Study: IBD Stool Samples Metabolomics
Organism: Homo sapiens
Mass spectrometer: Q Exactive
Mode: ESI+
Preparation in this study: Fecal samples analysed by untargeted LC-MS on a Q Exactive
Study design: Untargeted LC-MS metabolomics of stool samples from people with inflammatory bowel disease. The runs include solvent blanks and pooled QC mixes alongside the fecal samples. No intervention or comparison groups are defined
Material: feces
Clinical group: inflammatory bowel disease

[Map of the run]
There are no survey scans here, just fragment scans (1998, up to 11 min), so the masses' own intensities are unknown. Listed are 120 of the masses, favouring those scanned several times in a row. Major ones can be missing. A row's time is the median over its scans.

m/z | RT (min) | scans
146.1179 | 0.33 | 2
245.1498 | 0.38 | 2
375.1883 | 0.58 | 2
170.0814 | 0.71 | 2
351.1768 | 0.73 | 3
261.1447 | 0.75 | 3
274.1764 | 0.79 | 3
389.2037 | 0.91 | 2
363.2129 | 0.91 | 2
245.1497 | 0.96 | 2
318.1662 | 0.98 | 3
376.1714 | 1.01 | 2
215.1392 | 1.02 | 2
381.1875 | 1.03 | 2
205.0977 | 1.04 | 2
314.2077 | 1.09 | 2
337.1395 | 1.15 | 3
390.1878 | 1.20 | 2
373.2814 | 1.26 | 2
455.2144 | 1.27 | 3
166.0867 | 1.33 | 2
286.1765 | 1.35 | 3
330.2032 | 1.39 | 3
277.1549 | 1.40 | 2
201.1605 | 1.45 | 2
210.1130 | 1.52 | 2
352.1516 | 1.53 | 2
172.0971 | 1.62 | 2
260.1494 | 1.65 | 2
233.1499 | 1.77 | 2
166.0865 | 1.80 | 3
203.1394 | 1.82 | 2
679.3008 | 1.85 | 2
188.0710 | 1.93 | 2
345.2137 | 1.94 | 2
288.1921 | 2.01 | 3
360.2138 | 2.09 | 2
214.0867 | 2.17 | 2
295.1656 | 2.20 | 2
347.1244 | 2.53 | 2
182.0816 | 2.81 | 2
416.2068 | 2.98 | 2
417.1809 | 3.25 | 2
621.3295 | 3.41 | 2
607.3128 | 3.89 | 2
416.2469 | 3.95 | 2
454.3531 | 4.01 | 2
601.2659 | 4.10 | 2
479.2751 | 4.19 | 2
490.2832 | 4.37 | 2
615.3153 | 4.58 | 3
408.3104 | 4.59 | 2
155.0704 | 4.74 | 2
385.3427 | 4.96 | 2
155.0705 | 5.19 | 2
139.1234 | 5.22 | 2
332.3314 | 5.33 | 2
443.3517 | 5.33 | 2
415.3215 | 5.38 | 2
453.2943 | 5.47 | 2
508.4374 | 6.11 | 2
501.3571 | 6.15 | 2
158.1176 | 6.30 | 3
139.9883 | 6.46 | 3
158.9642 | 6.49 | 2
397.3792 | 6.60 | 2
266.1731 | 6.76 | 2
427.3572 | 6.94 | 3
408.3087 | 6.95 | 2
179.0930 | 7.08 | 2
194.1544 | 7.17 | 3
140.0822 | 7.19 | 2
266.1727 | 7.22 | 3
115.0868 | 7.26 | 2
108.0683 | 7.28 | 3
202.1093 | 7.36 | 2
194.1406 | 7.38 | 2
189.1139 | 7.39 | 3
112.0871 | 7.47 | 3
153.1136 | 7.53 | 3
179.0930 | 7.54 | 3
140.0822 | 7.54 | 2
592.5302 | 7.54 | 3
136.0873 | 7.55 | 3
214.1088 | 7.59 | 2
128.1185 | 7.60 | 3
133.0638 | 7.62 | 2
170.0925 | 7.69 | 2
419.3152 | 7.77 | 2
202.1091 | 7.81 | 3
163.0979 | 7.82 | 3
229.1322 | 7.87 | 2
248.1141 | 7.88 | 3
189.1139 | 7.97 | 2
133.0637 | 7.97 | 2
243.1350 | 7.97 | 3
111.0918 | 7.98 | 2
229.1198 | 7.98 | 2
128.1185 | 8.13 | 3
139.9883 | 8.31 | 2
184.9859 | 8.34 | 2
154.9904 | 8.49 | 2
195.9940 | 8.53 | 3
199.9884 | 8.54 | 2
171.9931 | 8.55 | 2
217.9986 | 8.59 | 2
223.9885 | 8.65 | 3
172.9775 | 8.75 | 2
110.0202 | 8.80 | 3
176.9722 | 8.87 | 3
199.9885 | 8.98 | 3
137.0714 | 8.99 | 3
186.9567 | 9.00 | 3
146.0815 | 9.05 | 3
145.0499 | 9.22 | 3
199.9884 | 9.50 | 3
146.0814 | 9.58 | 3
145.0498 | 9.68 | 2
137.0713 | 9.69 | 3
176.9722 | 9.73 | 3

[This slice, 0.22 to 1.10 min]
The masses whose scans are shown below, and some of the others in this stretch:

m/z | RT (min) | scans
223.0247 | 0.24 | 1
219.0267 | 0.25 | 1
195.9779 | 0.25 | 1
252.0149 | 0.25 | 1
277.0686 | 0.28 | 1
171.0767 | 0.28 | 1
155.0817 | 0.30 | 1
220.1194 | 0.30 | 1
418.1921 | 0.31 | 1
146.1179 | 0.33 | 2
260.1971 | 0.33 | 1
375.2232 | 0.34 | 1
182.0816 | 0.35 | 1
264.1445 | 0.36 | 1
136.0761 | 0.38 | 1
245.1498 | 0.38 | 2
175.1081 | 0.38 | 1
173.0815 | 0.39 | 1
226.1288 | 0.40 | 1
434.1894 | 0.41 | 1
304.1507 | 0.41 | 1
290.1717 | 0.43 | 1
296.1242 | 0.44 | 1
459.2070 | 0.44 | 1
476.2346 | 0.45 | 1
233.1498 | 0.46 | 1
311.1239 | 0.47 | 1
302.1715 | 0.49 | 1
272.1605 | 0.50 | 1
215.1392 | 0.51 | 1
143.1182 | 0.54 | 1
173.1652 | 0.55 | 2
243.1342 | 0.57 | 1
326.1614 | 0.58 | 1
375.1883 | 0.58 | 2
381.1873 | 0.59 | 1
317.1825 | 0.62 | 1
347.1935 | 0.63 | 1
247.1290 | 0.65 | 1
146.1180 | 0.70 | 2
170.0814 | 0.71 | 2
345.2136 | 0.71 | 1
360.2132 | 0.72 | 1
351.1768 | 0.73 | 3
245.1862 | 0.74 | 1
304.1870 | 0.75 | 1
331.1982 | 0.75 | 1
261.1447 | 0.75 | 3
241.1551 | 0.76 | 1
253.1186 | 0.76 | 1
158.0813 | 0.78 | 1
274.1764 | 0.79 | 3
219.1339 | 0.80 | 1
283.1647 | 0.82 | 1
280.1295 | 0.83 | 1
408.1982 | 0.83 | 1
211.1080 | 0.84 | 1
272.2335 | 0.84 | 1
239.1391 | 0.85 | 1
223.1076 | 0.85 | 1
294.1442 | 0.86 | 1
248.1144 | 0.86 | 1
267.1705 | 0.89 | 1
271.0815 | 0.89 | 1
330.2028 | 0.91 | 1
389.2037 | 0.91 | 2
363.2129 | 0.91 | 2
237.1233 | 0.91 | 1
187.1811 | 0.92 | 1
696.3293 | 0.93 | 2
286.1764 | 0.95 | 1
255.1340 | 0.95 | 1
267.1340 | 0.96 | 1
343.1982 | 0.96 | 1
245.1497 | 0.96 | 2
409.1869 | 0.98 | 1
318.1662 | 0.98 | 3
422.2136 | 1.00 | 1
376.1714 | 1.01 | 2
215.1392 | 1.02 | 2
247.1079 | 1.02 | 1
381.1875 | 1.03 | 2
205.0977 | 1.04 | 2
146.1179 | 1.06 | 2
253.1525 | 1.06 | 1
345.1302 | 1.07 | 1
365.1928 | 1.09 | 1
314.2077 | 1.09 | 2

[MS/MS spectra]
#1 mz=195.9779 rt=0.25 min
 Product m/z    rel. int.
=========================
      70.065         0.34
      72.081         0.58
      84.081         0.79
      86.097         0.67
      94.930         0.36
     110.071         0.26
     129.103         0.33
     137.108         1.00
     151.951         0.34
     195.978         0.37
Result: No annotation.

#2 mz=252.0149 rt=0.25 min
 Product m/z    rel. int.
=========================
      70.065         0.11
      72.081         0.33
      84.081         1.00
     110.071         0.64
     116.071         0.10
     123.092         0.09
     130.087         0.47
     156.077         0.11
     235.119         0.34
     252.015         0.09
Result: No annotation.

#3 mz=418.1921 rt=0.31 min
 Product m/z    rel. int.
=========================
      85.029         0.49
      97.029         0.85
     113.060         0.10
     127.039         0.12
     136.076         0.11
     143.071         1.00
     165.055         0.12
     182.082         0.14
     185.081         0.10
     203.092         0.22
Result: Ion C15H32NO12+, likely [M+NH4]+ of C15H28O12; structure open.
Ranked candidates for C15H28O12 [M+NH4]+:
CC(O)COC1C(O)C(CO)OC(OC2C(CO)OC(O)C(O)C2O)C1O: 0.05
CC(O)COCC1OC(OC2(CO)OC(CO)C(O)C2O)C(O)C(O)C1O: 0.05
CC(O)COC1C(OC2C(CO)OC(O)C(O)C2O)OC(CO)C(O)C1O: 0.04
not listed: 0.86
Fragment ions:
m/z 203.092 C9H15O5+
m/z 185.081 C9H13O4+
m/z 182.082 C9H12NO3+
m/z 165.055 C9H9O3+
m/z 143.071 C7H11O3+
m/z 127.039 C6H7O3+
m/z 113.060 C6H9O2+
m/z 97.029 C5H5O2+
m/z 85.029 C4H5O2+

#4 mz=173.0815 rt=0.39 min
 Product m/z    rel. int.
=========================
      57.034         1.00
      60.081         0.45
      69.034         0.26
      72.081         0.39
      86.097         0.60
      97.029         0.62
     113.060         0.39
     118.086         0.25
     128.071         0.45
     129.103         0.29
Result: Neutral losses: C2H4O2 to 113.060. By mass alone: 128.071 C6H10NO2+, 113.060 C6H9O2+, 97.029 C5H5O2+, 69.034 C4H5O+, 57.034 C3H5O+.

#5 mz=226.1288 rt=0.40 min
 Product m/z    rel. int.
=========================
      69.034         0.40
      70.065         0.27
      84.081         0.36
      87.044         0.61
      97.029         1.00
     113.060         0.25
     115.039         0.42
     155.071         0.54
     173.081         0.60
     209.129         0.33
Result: Ion formula C8H20NO6+; adduct and structure open.
Fragment ions:
m/z 173.081 C8H13O4+ loss of 2 H2O + NH3
m/z 155.071 C8H11O3+
m/z 115.039 C5H7O3+
m/z 113.060 C6H9O2+
m/z 97.029 C5H5O2+
m/z 87.044 C4H7O2+
m/z 69.034 C4H5O+

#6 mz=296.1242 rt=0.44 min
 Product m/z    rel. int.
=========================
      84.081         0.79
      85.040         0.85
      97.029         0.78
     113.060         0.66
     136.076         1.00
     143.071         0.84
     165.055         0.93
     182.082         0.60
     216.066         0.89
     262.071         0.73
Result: [M+H]+ of C13H17N3O5; probably Asparaginyl-Tyrosine, NC(=O)CC(N)C(=O)NC(Cc1ccc(O)cc1)C(=O)O or a near isomer.
Fragment ions:
m/z 216.066 C12H10NO3+
m/z 182.082 C9H12NO3+
m/z 165.055 C9H9O3+
m/z 143.071 C7H11O3+
m/z 136.076 C8H10NO+
m/z 113.060 C6H9O2+
m/z 97.029 C5H5O2+
m/z 85.040 C3H5N2O+
m/z 84.081 C5H10N+

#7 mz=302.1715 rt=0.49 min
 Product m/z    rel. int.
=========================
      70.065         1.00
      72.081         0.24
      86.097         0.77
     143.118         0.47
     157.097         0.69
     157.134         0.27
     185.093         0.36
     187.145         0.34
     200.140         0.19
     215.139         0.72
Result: Ion C13H24N3O5+, likely [M+H]+ of C13H23N3O5; structure open.
Ranked candidates for C13H23N3O5 [M+H]+:
Ser-Pro-Val, CC(C)C(NC(=O)C1CCCN1C(=O)C(N)CO)C(=O)O: 0.09
Pro-Ser-Val, CC(C)C(NC(=O)C(CO)NC(=O)C1CCCN1)C(=O)O: 0.05
not listed: 0.86
Fragment ions:
m/z 215.139 C10H19N2O3+ loss of C3H5NO2
m/z 200.140 C9H18N3O2+
m/z 187.145 C9H19N2O2+
m/z 185.093 C8H13N2O3+
m/z 157.134 C8H17N2O+
m/z 157.097 C7H13N2O2+
m/z 143.118 C7H15N2O+
m/z 86.097 C5H12N+
m/z 72.081 C4H10N+
m/z 70.065 C4H8N+

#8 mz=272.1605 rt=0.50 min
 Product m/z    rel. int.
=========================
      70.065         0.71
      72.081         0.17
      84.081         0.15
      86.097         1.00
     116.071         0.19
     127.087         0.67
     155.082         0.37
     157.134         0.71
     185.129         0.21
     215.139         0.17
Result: Ion C12H22N3O4+, likely [M+H]+ of C12H21N3O4; structure open.
Ranked candidates for C12H21N3O4 [M+H]+:
Gly-Pro-Val, CC(C)C(NC(=O)C1CCCN1C(=O)CN)C(=O)O: 0.14
not listed: 0.86
Fragment ions:
m/z 215.139 C10H19N2O3+ loss of C2H3NO
m/z 185.129 C9H17N2O2+ loss of C3H5NO2
m/z 157.134 C8H17N2O+
m/z 155.082 C7H11N2O2+
m/z 127.087 C6H11N2O+
m/z 116.071 C5H10NO2+
m/z 86.097 C5H12N+
m/z 84.081 C5H10N+
m/z 72.081 C4H10N+
m/z 70.065 C4H8N+

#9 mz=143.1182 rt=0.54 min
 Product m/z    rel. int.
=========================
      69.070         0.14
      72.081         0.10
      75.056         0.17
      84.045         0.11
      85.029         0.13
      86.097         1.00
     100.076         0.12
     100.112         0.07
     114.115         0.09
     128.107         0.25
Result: Ion formula C7H15N2O+; adduct and structure open.
Fragment ions:
m/z 100.112 C6H14N+ loss of HNCO
m/z 100.076 C5H10NO+ loss of C2H5N
m/z 86.097 C5H12N+ loss of C2H3NO
m/z 84.045 C4H6NO+ loss of C3H9N
m/z 75.056 C2H7N2O+ loss of C5H8
m/z 72.081 C4H10N+ loss of C3H5NO
m/z 69.070 C5H9+ loss of C2H6N2O

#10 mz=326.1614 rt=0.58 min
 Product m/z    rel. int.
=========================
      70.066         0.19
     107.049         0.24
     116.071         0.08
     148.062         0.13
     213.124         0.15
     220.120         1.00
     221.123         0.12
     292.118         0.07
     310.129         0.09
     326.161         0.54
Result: Best ion formula, uncertain: C17H20N5O2+.
Ranked candidates for C17H19N5O2 [M+H]+:
4-[[[9-(oxan-2-yl)purin-6-yl]amino]methyl]phenol, Oc1ccc(CNc2ncnc3c2ncn3C2CCCCO2)cc1: 0.24
2-[[[9-(oxan-2-yl)purin-6-yl]amino]methyl]phenol, Oc1ccccc1CNc1ncnc2c1ncn2C1CCCCO1: 0.03
not listed: 0.73
Fragment ions:
m/z 326.161 precursor
m/z 220.120 C10H14N5O+
m/z 148.062 C6H6N5+
m/z 116.071 C5H10NO2+
m/z 107.049 C7H7O+
m/z 70.066 C4H8N+

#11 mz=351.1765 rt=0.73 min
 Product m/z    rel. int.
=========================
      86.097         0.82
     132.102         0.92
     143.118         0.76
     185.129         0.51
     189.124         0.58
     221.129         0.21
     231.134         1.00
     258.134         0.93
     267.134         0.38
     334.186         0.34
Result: Ion C14H27N2O8+, likely [M+H]+ of C14H26N2O8; structure open. Likely class: Carboxylic acids and derivatives.
Fragment ions:
m/z 267.134 C13H19N2O4+
m/z 258.134 C12H20NO5+ loss of C2H7NO3
m/z 231.134 C10H19N2O4+
m/z 221.129 C12H17N2O2+
m/z 189.124 C8H17N2O3+
m/z 185.129 C9H17N2O2+
m/z 143.118 C7H15N2O+
m/z 132.102 C6H14NO2+
m/z 86.097 C5H12N+

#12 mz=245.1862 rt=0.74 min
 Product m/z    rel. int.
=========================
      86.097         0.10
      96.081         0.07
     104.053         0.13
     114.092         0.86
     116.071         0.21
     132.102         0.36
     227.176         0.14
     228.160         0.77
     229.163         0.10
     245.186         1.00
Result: Likely N-(6-aminohexanoyl)-6-aminohexanoic acid, NCCCCCC(=O)NCCCCCC(=O)O (C12H24N2O3, [M+H]+). Likely class: Fatty Acyls.
Ranked candidates for C12H24N2O3 [M+H]+:
N-(6-aminohexanoyl)-6-aminohexanoic acid, NCCCCCC(=O)NCCCCCC(=O)O: 0.71
not listed: 0.29
Fragment ions:
m/z 245.186 precursor
m/z 228.160 C12H22NO3+ loss of NH3
m/z 227.176 C12H23N2O2+ loss of H2O
m/z 132.102 C6H14NO2+
m/z 116.071 C5H10NO2+
m/z 114.092 C6H12NO+
m/z 96.081 C6H10N+
m/z 86.097 C5H12N+

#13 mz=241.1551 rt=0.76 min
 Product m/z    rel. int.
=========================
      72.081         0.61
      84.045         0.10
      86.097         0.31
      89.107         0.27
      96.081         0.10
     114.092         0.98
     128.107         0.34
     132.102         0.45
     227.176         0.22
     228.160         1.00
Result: Best ion formula, uncertain: C12H21N2O3+. This scan alone may not settle the call.
Fragment ions:
m/z 132.102 C6H14NO2+
m/z 128.107 C7H14NO+
m/z 114.092 C6H12NO+
m/z 96.081 C6H10N+
m/z 89.107 C4H13N2+
m/z 86.097 C5H12N+
m/z 84.045 C4H6NO+
m/z 72.081 C4H10N+

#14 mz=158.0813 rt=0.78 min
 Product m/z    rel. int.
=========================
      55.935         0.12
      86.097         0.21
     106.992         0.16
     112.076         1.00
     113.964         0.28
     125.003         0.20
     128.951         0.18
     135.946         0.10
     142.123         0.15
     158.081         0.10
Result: Ion C7H12NO3+, likely [M+H]+ of C7H11NO3; structure open.
Fragment ions:
m/z 158.081 precursor
m/z 112.076 C6H10NO+ loss of CH2O2
m/z 86.097 C5H12N+ loss of C2O3

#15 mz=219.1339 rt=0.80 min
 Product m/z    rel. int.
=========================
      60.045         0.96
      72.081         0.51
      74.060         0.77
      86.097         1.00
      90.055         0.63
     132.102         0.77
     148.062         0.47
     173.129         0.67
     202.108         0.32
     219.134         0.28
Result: Ion C9H19N2O4+, likely [M+H]+ of C9H18N2O4; structure open. Likely class: Carboxylic acids and derivatives.
Fragment ions:
m/z 219.134 precursor
m/z 202.108 C9H16NO4+ loss of NH3
m/z 173.129 C8H17N2O2+ loss of CH2O2
m/z 132.102 C6H14NO2+ loss of C3H5NO2
m/z 90.055 C3H8NO2+
m/z 86.097 C5H12N+
m/z 74.060 C3H8NO+
m/z 72.081 C4H10N+
m/z 60.045 C2H6NO+

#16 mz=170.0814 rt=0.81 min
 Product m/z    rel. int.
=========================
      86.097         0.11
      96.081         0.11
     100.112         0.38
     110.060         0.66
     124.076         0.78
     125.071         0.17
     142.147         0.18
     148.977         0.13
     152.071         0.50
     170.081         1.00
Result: Ion formula C8H12NO3+; adduct and structure open. May be an in-source fragment.
Fragment ions:
m/z 170.081 precursor
m/z 152.071 C8H10NO2+ loss of H2O
m/z 124.076 C7H10NO+ loss of CH2O2
m/z 110.060 C6H8NO+ loss of C2H4O2
m/z 96.081 C6H10N+ loss of C2H2O3
m/z 86.097 C5H12N+ loss of C3O3

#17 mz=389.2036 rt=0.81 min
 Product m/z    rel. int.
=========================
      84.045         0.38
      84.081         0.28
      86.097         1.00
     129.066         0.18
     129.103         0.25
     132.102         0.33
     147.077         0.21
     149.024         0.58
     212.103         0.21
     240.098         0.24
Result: Ion C16H29N4O7+, likely [M+H]+ of C16H28N4O7; structure open.
Ranked candidates for C16H28N4O7 [M+H]+:
Glu-Gln-Leu, CC(C)CC(NC(=O)C(CCC(N)=O)NC(=O)C(N)CCC(=O)O)C(=O)O: 0.18
Gln-Glu-Leu, CC(C)CC(NC(=O)C(CCC(=O)O)NC(=O)C(N)CCC(N)=O)C(=O)O: 0.06
Glu-Gln-Ile, CCC(C)C(NC(=O)C(CCC(N)=O)NC(=O)C(N)CCC(=O)O)C(=O)O: 0.04
not listed: 0.72
Fragment ions:
m/z 240.098 C10H14N3O4+
m/z 212.103 C9H14N3O3+
m/z 149.024 C8H5O3+
m/z 147.077 C5H11N2O3+
m/z 132.102 C6H14NO2+
m/z 129.103 C6H13N2O+
m/z 129.066 C5H9N2O2+
m/z 86.097 C5H12N+
m/z 84.081 C5H10N+
m/z 84.045 C4H6NO+

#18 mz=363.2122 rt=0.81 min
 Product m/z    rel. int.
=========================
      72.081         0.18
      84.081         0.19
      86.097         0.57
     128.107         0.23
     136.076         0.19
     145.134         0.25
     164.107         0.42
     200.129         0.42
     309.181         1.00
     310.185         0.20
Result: Ion C16H31N2O7+, likely [M+H]+ of C16H30N2O7; structure open.
Fragment ions:
m/z 309.181 C16H25N2O4+ loss of 3 H2O
m/z 200.129 C10H18NO3+
m/z 164.107 C10H14NO+
m/z 145.134 C7H17N2O+
m/z 136.076 C8H10NO+
m/z 128.107 C7H14NO+
m/z 86.097 C5H12N+
m/z 84.081 C5H10N+
m/z 72.081 C4H10N+

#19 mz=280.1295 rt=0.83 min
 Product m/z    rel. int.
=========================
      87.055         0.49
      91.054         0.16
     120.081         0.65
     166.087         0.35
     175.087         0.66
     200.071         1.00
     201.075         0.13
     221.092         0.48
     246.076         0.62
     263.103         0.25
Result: [M+H]+, C13H17N3O4, NC(=O)CC(N)C(=O)NC(Cc1ccccc1)C(=O)O, asparaginyl-phenylalanine [level 2] Isomers are not excluded.
Fragment ions:
m/z 263.103 C13H15N2O4+ loss of NH3
m/z 221.092 C11H13N2O3+ loss of C2H5NO
m/z 200.071 C12H10NO2+
m/z 175.087 C10H11N2O+
m/z 166.087 C9H12NO2+
m/z 120.081 C8H10N+ phenylalanine immonium
m/z 91.054 C7H7+ benzyl/tropylium
m/z 87.055 C3H7N2O+

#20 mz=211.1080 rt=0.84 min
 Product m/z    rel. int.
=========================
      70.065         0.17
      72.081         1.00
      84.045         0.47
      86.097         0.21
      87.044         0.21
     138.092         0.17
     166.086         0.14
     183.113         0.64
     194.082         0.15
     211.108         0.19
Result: Ion formula C10H15N2O3+; adduct and structure open.
Fragment ions:
m/z 211.108 precursor
m/z 194.082 C10H12NO3+ loss of NH3
m/z 183.113 C9H15N2O2+ loss of CO
m/z 166.086 C9H12NO2+ loss of CH3NO
m/z 138.092 C8H12NO+ loss of C2H3NO2
m/z 87.044 C4H7O2+
m/z 86.097 C5H12N+
m/z 84.045 C4H6NO+
m/z 72.081 C4H10N+
m/z 70.065 C4H8N+

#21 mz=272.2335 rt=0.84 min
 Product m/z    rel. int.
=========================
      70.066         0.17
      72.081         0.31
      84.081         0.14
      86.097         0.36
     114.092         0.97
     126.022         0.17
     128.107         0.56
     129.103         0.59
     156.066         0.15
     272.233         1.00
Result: Best ion formula, uncertain: C14H30N3O2+.
Fragment ions:
m/z 272.233 precursor
m/z 129.103 C6H13N2O+
m/z 128.107 C7H14NO+
m/z 114.092 C6H12NO+
m/z 86.097 C5H12N+
m/z 84.081 C5H10N+
m/z 72.081 C4H10N+
m/z 70.066 C4H8N+

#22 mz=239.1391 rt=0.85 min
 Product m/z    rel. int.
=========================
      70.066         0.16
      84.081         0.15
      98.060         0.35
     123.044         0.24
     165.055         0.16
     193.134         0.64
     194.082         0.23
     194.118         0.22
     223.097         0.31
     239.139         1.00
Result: Ion formula C12H19N2O3+; adduct and structure open.
Fragment ions:
m/z 239.139 precursor
m/z 194.118 C11H16NO2+ loss of CH3NO
m/z 194.082 C10H12NO3+ loss of C2H7N
m/z 193.134 C11H17N2O+ loss of CH2O2
m/z 165.055 C9H9O3+ loss of C3H10N2
m/z 123.044 C7H7O2+
m/z 98.060 C5H8NO+
m/z 84.081 C5H10N+
m/z 70.066 C4H8N+

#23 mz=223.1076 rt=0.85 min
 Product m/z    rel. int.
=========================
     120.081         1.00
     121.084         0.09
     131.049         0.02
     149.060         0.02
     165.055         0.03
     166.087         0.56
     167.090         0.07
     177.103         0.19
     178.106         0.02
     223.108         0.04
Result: C11H14N2O3, seen as [M+H]+. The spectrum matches Glycyl-L-phenylalanine, NCC(=O)NC(Cc1ccccc1)C(=O)O (MSI level 2). A positional isomer or stereoisomer could give the same spectrum.
Fragment ions:
m/z 223.108 precursor
m/z 177.103 C10H13N2O+ loss of CH2O2
m/z 166.087 C9H12NO2+ loss of C2H3NO
m/z 165.055 C9H9O3+ loss of C2H6N2
m/z 149.060 C9H9O2+ loss of C2H6N2O
m/z 131.049 C9H7O+ loss of C2H8N2O2
m/z 120.081 C8H10N+ phenylalanine immonium

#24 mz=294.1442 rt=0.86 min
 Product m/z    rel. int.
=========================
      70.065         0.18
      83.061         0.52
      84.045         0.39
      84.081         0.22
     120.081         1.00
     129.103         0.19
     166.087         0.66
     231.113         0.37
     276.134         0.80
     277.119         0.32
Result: Tentatively Gln-Phe, NC(=O)CCC(N)C(=O)NC(Cc1ccccc1)C(=O)O or a related isomer (C14H19N3O4, [M+H]+).
Fragment ions:
m/z 277.119 C14H17N2O4+ loss of NH3
m/z 276.134 C14H18N3O3+ loss of H2O
m/z 231.113 C13H15N2O2+ loss of CH5NO2
m/z 166.087 C9H12NO2+
m/z 129.103 C6H13N2O+
m/z 120.081 C8H10N+
m/z 84.081 C5H10N+
m/z 84.045 C4H6NO+
m/z 83.061 C4H7N2+
m/z 70.065 C4H8N+

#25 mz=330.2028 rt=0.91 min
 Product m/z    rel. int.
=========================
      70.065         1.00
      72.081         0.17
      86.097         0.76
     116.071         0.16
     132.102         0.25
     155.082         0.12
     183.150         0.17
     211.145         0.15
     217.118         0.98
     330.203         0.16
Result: Ion C15H28N3O5+, likely [M+H]+ of C15H27N3O5; structure open.
Ranked candidates for C15H27N3O5 [M+H]+:
Ile-Pro-Thr, CCC(C)C(N)C(=O)N1CCCC1C(=O)NC(C(=O)O)C(C)O: 0.10
Leu-Pro-Thr, CC(C)CC(N)C(=O)N1CCCC1C(=O)NC(C(=O)O)C(C)O: 0.06
not listed: 0.84
Fragment ions:
m/z 330.203 precursor
m/z 217.118 C9H17N2O4+
m/z 211.145 C11H19N2O2+
m/z 183.150 C10H19N2O+
m/z 155.082 C7H11N2O2+
m/z 132.102 C6H14NO2+
m/z 116.071 C5H10NO2+
m/z 86.097 C5H12N+
m/z 72.081 C4H10N+
m/z 70.065 C4H8N+

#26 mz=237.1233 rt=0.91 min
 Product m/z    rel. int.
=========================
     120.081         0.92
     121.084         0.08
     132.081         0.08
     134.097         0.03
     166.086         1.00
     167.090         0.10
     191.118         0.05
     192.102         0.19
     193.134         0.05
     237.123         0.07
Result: Ion C12H17N2O3+, likely [M+H]+ of C12H16N2O3; structure open.
Ranked candidates for C12H16N2O3 [M+H]+:
Ala-phe, CC(N)C(=O)NC(Cc1ccccc1)C(=O)O: 0.30
not listed: 0.70
Fragment ions:
m/z 237.123 precursor
m/z 193.134 C11H17N2O+ loss of CO2
m/z 192.102 C11H14NO2+ loss of CH3NO
m/z 191.118 C11H15N2O+ loss of CH2O2
m/z 166.086 C9H12NO2+ loss of C3H5NO
m/z 132.081 C9H10N+
m/z 120.081 C8H10N+

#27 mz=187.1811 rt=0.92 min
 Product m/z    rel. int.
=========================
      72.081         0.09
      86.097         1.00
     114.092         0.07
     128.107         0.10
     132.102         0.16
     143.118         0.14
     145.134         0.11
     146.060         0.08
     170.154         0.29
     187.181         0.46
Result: Ion C10H23N2O+, likely [M+H]+ of C10H22N2O; structure open.
Fragment ions:
m/z 187.181 precursor
m/z 170.154 C10H20NO+ loss of NH3
m/z 145.134 C7H17N2O+ loss of C3H6
m/z 143.118 C7H15N2O+ loss of C3H8
m/z 128.107 C7H14NO+ loss of C3H9N
m/z 114.092 C6H12NO+ loss of C4H11N
m/z 86.097 C5H12N+
m/z 72.081 C4H10N+

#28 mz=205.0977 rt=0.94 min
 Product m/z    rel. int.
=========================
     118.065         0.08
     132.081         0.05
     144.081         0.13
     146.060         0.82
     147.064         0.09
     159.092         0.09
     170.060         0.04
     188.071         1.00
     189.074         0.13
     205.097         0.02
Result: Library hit: Tryptophan; C11H12N2O2; [M+H]+; c1ccc2[nH]cc(CC(N)C(=O)O)c2c1. Ambiguous: O=C(O)CNCc1c[nH]c2ccccc12 fits too.
Fragment ions:
m/z 205.097 precursor
m/z 188.071 C11H10NO2+ loss of NH3
m/z 170.060 C11H8NO+ loss of H2O + NH3
m/z 159.092 C10H11N2+ loss of CH2O2
m/z 146.060 C9H8NO+ loss of C2H5NO
m/z 144.081 C10H10N+ loss of CH3NO2
m/z 132.081 C9H10N+ loss of C2H3NO2
m/z 118.065 C8H8N+ loss of C3H5NO2

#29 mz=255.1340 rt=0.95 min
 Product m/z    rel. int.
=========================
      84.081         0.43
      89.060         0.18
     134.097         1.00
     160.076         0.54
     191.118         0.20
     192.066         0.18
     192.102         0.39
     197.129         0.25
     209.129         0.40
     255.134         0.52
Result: Ion formula C12H19N2O4+; adduct and structure open.
Fragment ions:
m/z 255.134 precursor
m/z 209.129 C11H17N2O2+ loss of CH2O2
m/z 197.129 C10H17N2O2+ loss of C2H2O2
m/z 192.102 C11H14NO2+ loss of CH5NO2
m/z 192.066 C10H10NO3+
m/z 191.118 C11H15N2O+ loss of CH2O2 + H2O
m/z 160.076 C10H10NO+
m/z 134.097 C9H12N+
m/z 89.060 C4H9O2+
m/z 84.081 C5H10N+

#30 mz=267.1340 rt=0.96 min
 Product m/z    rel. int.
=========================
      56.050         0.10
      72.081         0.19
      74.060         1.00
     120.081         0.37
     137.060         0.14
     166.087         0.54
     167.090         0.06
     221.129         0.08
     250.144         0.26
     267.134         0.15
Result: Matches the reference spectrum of H-Thr-Phe-OH. Formula C13H18N2O4, ion [M+H]+, structure CC(O)C(N)C(=O)NC(Cc1ccccc1)C(=O)O.
Fragment ions:
m/z 267.134 precursor
m/z 221.129 C12H17N2O2+ loss of CH2O2
m/z 166.087 C9H12NO2+
m/z 137.060 C8H9O2+
m/z 120.081 C8H10N+ phenylalanine immonium
m/z 74.060 C3H8NO+
m/z 72.081 C4H10N+
m/z 56.050 C3H6N+

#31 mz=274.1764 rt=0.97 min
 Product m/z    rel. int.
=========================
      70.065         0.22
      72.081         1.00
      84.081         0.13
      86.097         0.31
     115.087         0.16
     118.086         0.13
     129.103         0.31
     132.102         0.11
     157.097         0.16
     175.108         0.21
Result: Ion C12H24N3O4+, likely [M+H]+ of C12H23N3O4; structure open.
Fragment ions:
m/z 175.108 C7H15N2O3+ loss of C5H9NO
m/z 157.097 C7H13N2O2+
m/z 132.102 C6H14NO2+
m/z 129.103 C6H13N2O+
m/z 118.086 C5H12NO2+
m/z 115.087 C5H11N2O+
m/z 86.097 C5H12N+
m/z 84.081 C5H10N+
m/z 72.081 C4H10N+
m/z 70.065 C4H8N+

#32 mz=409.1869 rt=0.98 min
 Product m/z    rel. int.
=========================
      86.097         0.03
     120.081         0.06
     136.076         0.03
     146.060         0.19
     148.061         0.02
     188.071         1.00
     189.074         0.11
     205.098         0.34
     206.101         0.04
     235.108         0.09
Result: Comes out with scan 28, and the two masses fit one molecule, C11H12N2O2, as [M+H]+ there and [2M+H]+ here. So this ion is probably C22H25N4O4+.
Fragment ions:
m/z 235.108 C12H15N2O3+
m/z 205.098 C11H13N2O2+
m/z 188.071 C11H10NO2+
m/z 146.060 C9H8NO+
m/z 120.081 C8H10N+

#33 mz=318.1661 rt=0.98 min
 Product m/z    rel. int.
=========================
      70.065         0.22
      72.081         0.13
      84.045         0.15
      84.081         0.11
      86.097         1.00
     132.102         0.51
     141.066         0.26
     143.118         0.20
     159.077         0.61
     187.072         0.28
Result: Ion C13H24N3O6+, likely [M+H]+ of C13H23N3O6; structure open.
Ranked candidates for C13H23N3O6 [M+H]+:
Glu-Gly-Leu, CC(C)CC(NC(=O)CNC(=O)C(N)CCC(=O)O)C(=O)O: 0.16
Glu-Gly-Ile, CCC(C)C(NC(=O)CNC(=O)C(N)CCC(=O)O)C(=O)O: 0.08
not listed: 0.76
Fragment ions:
m/z 187.072 C7H11N2O4+
m/z 159.077 C6H11N2O3+
m/z 143.118 C7H15N2O+
m/z 141.066 C6H9N2O2+
m/z 132.102 C6H14NO2+
m/z 86.097 C5H12N+
m/z 84.081 C5H10N+
m/z 84.045 C4H6NO+
m/z 72.081 C4H10N+
m/z 70.065 C4H8N+

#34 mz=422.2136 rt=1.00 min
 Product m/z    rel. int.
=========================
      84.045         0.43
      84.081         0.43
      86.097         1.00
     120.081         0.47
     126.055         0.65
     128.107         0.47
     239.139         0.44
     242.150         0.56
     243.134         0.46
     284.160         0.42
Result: Ion formula C17H32N3O9+; adduct and structure open. This ion alone may not settle the call.
Fragment ions:
m/z 284.160 C13H22N3O4+
m/z 243.134 C11H19N2O4+
m/z 242.150 C11H20N3O3+
m/z 239.139 C12H19N2O3+
m/z 128.107 C7H14NO+
m/z 126.055 C6H8NO2+
m/z 120.081 C8H10N+
m/z 86.097 C5H12N+
m/z 84.081 C5H10N+
m/z 84.045 C4H6NO+

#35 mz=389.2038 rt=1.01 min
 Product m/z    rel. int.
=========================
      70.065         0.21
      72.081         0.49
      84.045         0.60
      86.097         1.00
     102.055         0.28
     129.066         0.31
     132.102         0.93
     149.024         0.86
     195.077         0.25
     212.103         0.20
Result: Ion C16H29N4O7+, likely [M+H]+ of C16H28N4O7; structure open.
Ranked candidates for C16H28N4O7 [M+H]+:
Glu-Gln-Leu, CC(C)CC(NC(=O)C(CCC(N)=O)NC(=O)C(N)CCC(=O)O)C(=O)O: 0.18
Gln-Glu-Leu, CC(C)CC(NC(=O)C(CCC(=O)O)NC(=O)C(N)CCC(N)=O)C(=O)O: 0.06
Glu-Gln-Ile, CCC(C)C(NC(=O)C(CCC(N)=O)NC(=O)C(N)CCC(=O)O)C(=O)O: 0.04
not listed: 0.72
Fragment ions:
m/z 212.103 C9H14N3O3+
m/z 195.077 C9H11N2O3+
m/z 149.024 C8H5O3+
m/z 132.102 C6H14NO2+
m/z 129.066 C5H9N2O2+
m/z 102.055 C4H8NO2+
m/z 86.097 C5H12N+
m/z 84.045 C4H6NO+
m/z 72.081 C4H10N+
m/z 70.065 C4H8N+

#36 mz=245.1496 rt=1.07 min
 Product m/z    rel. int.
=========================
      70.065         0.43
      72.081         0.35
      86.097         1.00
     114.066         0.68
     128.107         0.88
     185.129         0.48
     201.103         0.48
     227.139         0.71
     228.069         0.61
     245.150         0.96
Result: Ion formula C11H21N2O4+; adduct and structure open.
Fragment ions:
m/z 245.150 precursor
m/z 227.139 C11H19N2O3+ loss of H2O
m/z 185.129 C9H17N2O2+ loss of C2H4O2
m/z 128.107 C7H14NO+
m/z 86.097 C5H12N+
m/z 72.081 C4H10N+
m/z 70.065 C4H8N+

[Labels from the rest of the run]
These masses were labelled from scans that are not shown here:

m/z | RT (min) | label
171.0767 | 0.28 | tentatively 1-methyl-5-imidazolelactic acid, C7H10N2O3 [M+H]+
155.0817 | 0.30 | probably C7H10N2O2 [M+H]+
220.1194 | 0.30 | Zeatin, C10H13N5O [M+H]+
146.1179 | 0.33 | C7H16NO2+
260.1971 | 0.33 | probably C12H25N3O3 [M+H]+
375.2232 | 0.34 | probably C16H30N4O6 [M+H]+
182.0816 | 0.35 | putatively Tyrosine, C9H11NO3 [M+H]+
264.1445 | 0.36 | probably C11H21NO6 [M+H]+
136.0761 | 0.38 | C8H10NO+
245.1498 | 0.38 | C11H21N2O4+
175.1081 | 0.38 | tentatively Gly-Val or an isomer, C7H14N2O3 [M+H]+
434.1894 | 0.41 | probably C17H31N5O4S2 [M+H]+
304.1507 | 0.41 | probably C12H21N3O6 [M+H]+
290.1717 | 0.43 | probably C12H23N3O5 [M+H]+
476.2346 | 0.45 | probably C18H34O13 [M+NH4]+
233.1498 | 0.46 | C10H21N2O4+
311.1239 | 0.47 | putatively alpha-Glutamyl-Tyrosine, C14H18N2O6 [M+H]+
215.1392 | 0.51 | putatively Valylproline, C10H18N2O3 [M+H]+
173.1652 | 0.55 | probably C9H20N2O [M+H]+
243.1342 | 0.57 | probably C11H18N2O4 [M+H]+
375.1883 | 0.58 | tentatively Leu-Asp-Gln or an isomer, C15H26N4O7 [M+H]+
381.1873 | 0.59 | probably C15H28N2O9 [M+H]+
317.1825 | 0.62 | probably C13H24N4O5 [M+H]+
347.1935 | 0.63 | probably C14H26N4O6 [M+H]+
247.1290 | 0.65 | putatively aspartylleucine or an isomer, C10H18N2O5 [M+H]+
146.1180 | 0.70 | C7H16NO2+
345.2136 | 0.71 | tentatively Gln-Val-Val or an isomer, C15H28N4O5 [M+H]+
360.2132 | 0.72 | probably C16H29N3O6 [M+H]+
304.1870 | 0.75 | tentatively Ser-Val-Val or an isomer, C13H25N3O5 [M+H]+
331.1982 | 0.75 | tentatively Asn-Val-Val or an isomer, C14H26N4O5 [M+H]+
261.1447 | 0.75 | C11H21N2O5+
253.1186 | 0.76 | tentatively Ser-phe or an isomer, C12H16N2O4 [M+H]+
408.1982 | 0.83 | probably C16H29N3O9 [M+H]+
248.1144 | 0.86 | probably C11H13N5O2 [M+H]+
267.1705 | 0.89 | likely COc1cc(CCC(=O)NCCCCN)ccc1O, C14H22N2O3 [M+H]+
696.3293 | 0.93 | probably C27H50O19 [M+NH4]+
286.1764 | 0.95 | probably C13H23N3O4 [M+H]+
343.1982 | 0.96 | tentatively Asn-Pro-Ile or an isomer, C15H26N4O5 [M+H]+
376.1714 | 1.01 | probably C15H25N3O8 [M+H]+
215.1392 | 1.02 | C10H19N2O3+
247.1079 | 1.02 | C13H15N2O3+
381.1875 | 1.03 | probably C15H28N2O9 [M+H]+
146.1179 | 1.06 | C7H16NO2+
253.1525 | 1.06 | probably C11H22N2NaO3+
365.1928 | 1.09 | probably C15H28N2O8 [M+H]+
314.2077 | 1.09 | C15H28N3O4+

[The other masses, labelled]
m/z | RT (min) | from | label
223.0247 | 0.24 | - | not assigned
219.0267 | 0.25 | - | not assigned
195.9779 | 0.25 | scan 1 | not assigned
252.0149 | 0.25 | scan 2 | not assigned
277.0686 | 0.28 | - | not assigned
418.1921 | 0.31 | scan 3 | probably C15H28O12 [M+NH4]+
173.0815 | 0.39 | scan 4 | not assigned
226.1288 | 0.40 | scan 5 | C8H20NO6+
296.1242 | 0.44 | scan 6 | likely Asparaginyl-Tyrosine or an isomer, C13H17N3O5 [M+H]+
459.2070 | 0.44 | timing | probably [M+H]+ of the molecule that gives 476.2346 (C18H34O13)
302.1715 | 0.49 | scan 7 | probably C13H23N3O5 [M+H]+
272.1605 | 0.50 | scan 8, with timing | probably [M+H-H2O]+ of the molecule that gives 290.1717 (C12H23N3O5)
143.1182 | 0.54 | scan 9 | C7H15N2O+
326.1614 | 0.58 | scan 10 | tentatively C17H20N5O2+
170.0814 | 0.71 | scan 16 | C8H12NO3+
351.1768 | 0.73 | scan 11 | probably C14H26N2O8 [M+H]+
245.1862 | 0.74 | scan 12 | likely N-(6-aminohexanoyl)-6-aminohexanoic acid, C12H24N2O3 [M+H]+, usually a lab contaminant
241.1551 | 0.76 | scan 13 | tentatively C12H21N2O3+
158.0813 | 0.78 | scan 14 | probably C7H11NO3 [M+H]+
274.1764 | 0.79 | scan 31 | probably C12H23N3O4 [M+H]+
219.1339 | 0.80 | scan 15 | probably C9H18N2O4 [M+H]+
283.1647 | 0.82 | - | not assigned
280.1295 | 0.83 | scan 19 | putatively asparaginyl-phenylalanine, C13H17N3O4 [M+H]+
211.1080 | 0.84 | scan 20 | C10H15N2O3+
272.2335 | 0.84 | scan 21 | tentatively C14H30N3O2+
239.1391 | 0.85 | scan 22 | C12H19N2O3+
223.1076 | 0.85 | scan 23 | putatively Glycyl-L-phenylalanine, C11H14N2O3 [M+H]+
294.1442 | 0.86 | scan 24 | tentatively Gln-Phe or an isomer, C14H19N3O4 [M+H]+
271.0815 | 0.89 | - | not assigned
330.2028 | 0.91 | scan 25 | probably C15H27N3O5 [M+H]+
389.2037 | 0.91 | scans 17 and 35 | probably C16H28N4O7 [M+H]+
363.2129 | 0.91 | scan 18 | probably C16H30N2O7 [M+H]+
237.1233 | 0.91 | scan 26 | probably C12H16N2O3 [M+H]+
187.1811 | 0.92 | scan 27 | probably C10H22N2O [M+H]+
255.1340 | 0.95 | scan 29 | C12H19N2O4+
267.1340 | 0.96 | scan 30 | putatively H-Thr-Phe-OH, C13H18N2O4 [M+H]+
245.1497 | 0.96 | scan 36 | C11H21N2O4+
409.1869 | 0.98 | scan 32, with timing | probably [2M+H]+ of the molecule that gives 205.0977 (putatively Tryptophan or an isomer)
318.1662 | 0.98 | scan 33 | probably C13H23N3O6 [M+H]+
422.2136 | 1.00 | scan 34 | probably C17H32N3O9+
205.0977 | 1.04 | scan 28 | putatively Tryptophan or an isomer, C11H12N2O2 [M+H]+
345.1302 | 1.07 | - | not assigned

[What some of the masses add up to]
- At 0.43 min, 2 masses probably come from one molecule, C12H23N3O5: 290.1717 [M+H]+ and 272.1605 [M+H-H2O]+.
- At 0.45 min, 2 masses probably come from one molecule, C18H34O13: 476.2346 [M+NH4]+ and 459.2070 [M+H]+.
- At 1.04 min, 2 masses probably come from one molecule, putatively Tryptophan or an isomer (C11H12N2O2): 205.0977 [M+H]+ and 409.1869 [2M+H]+.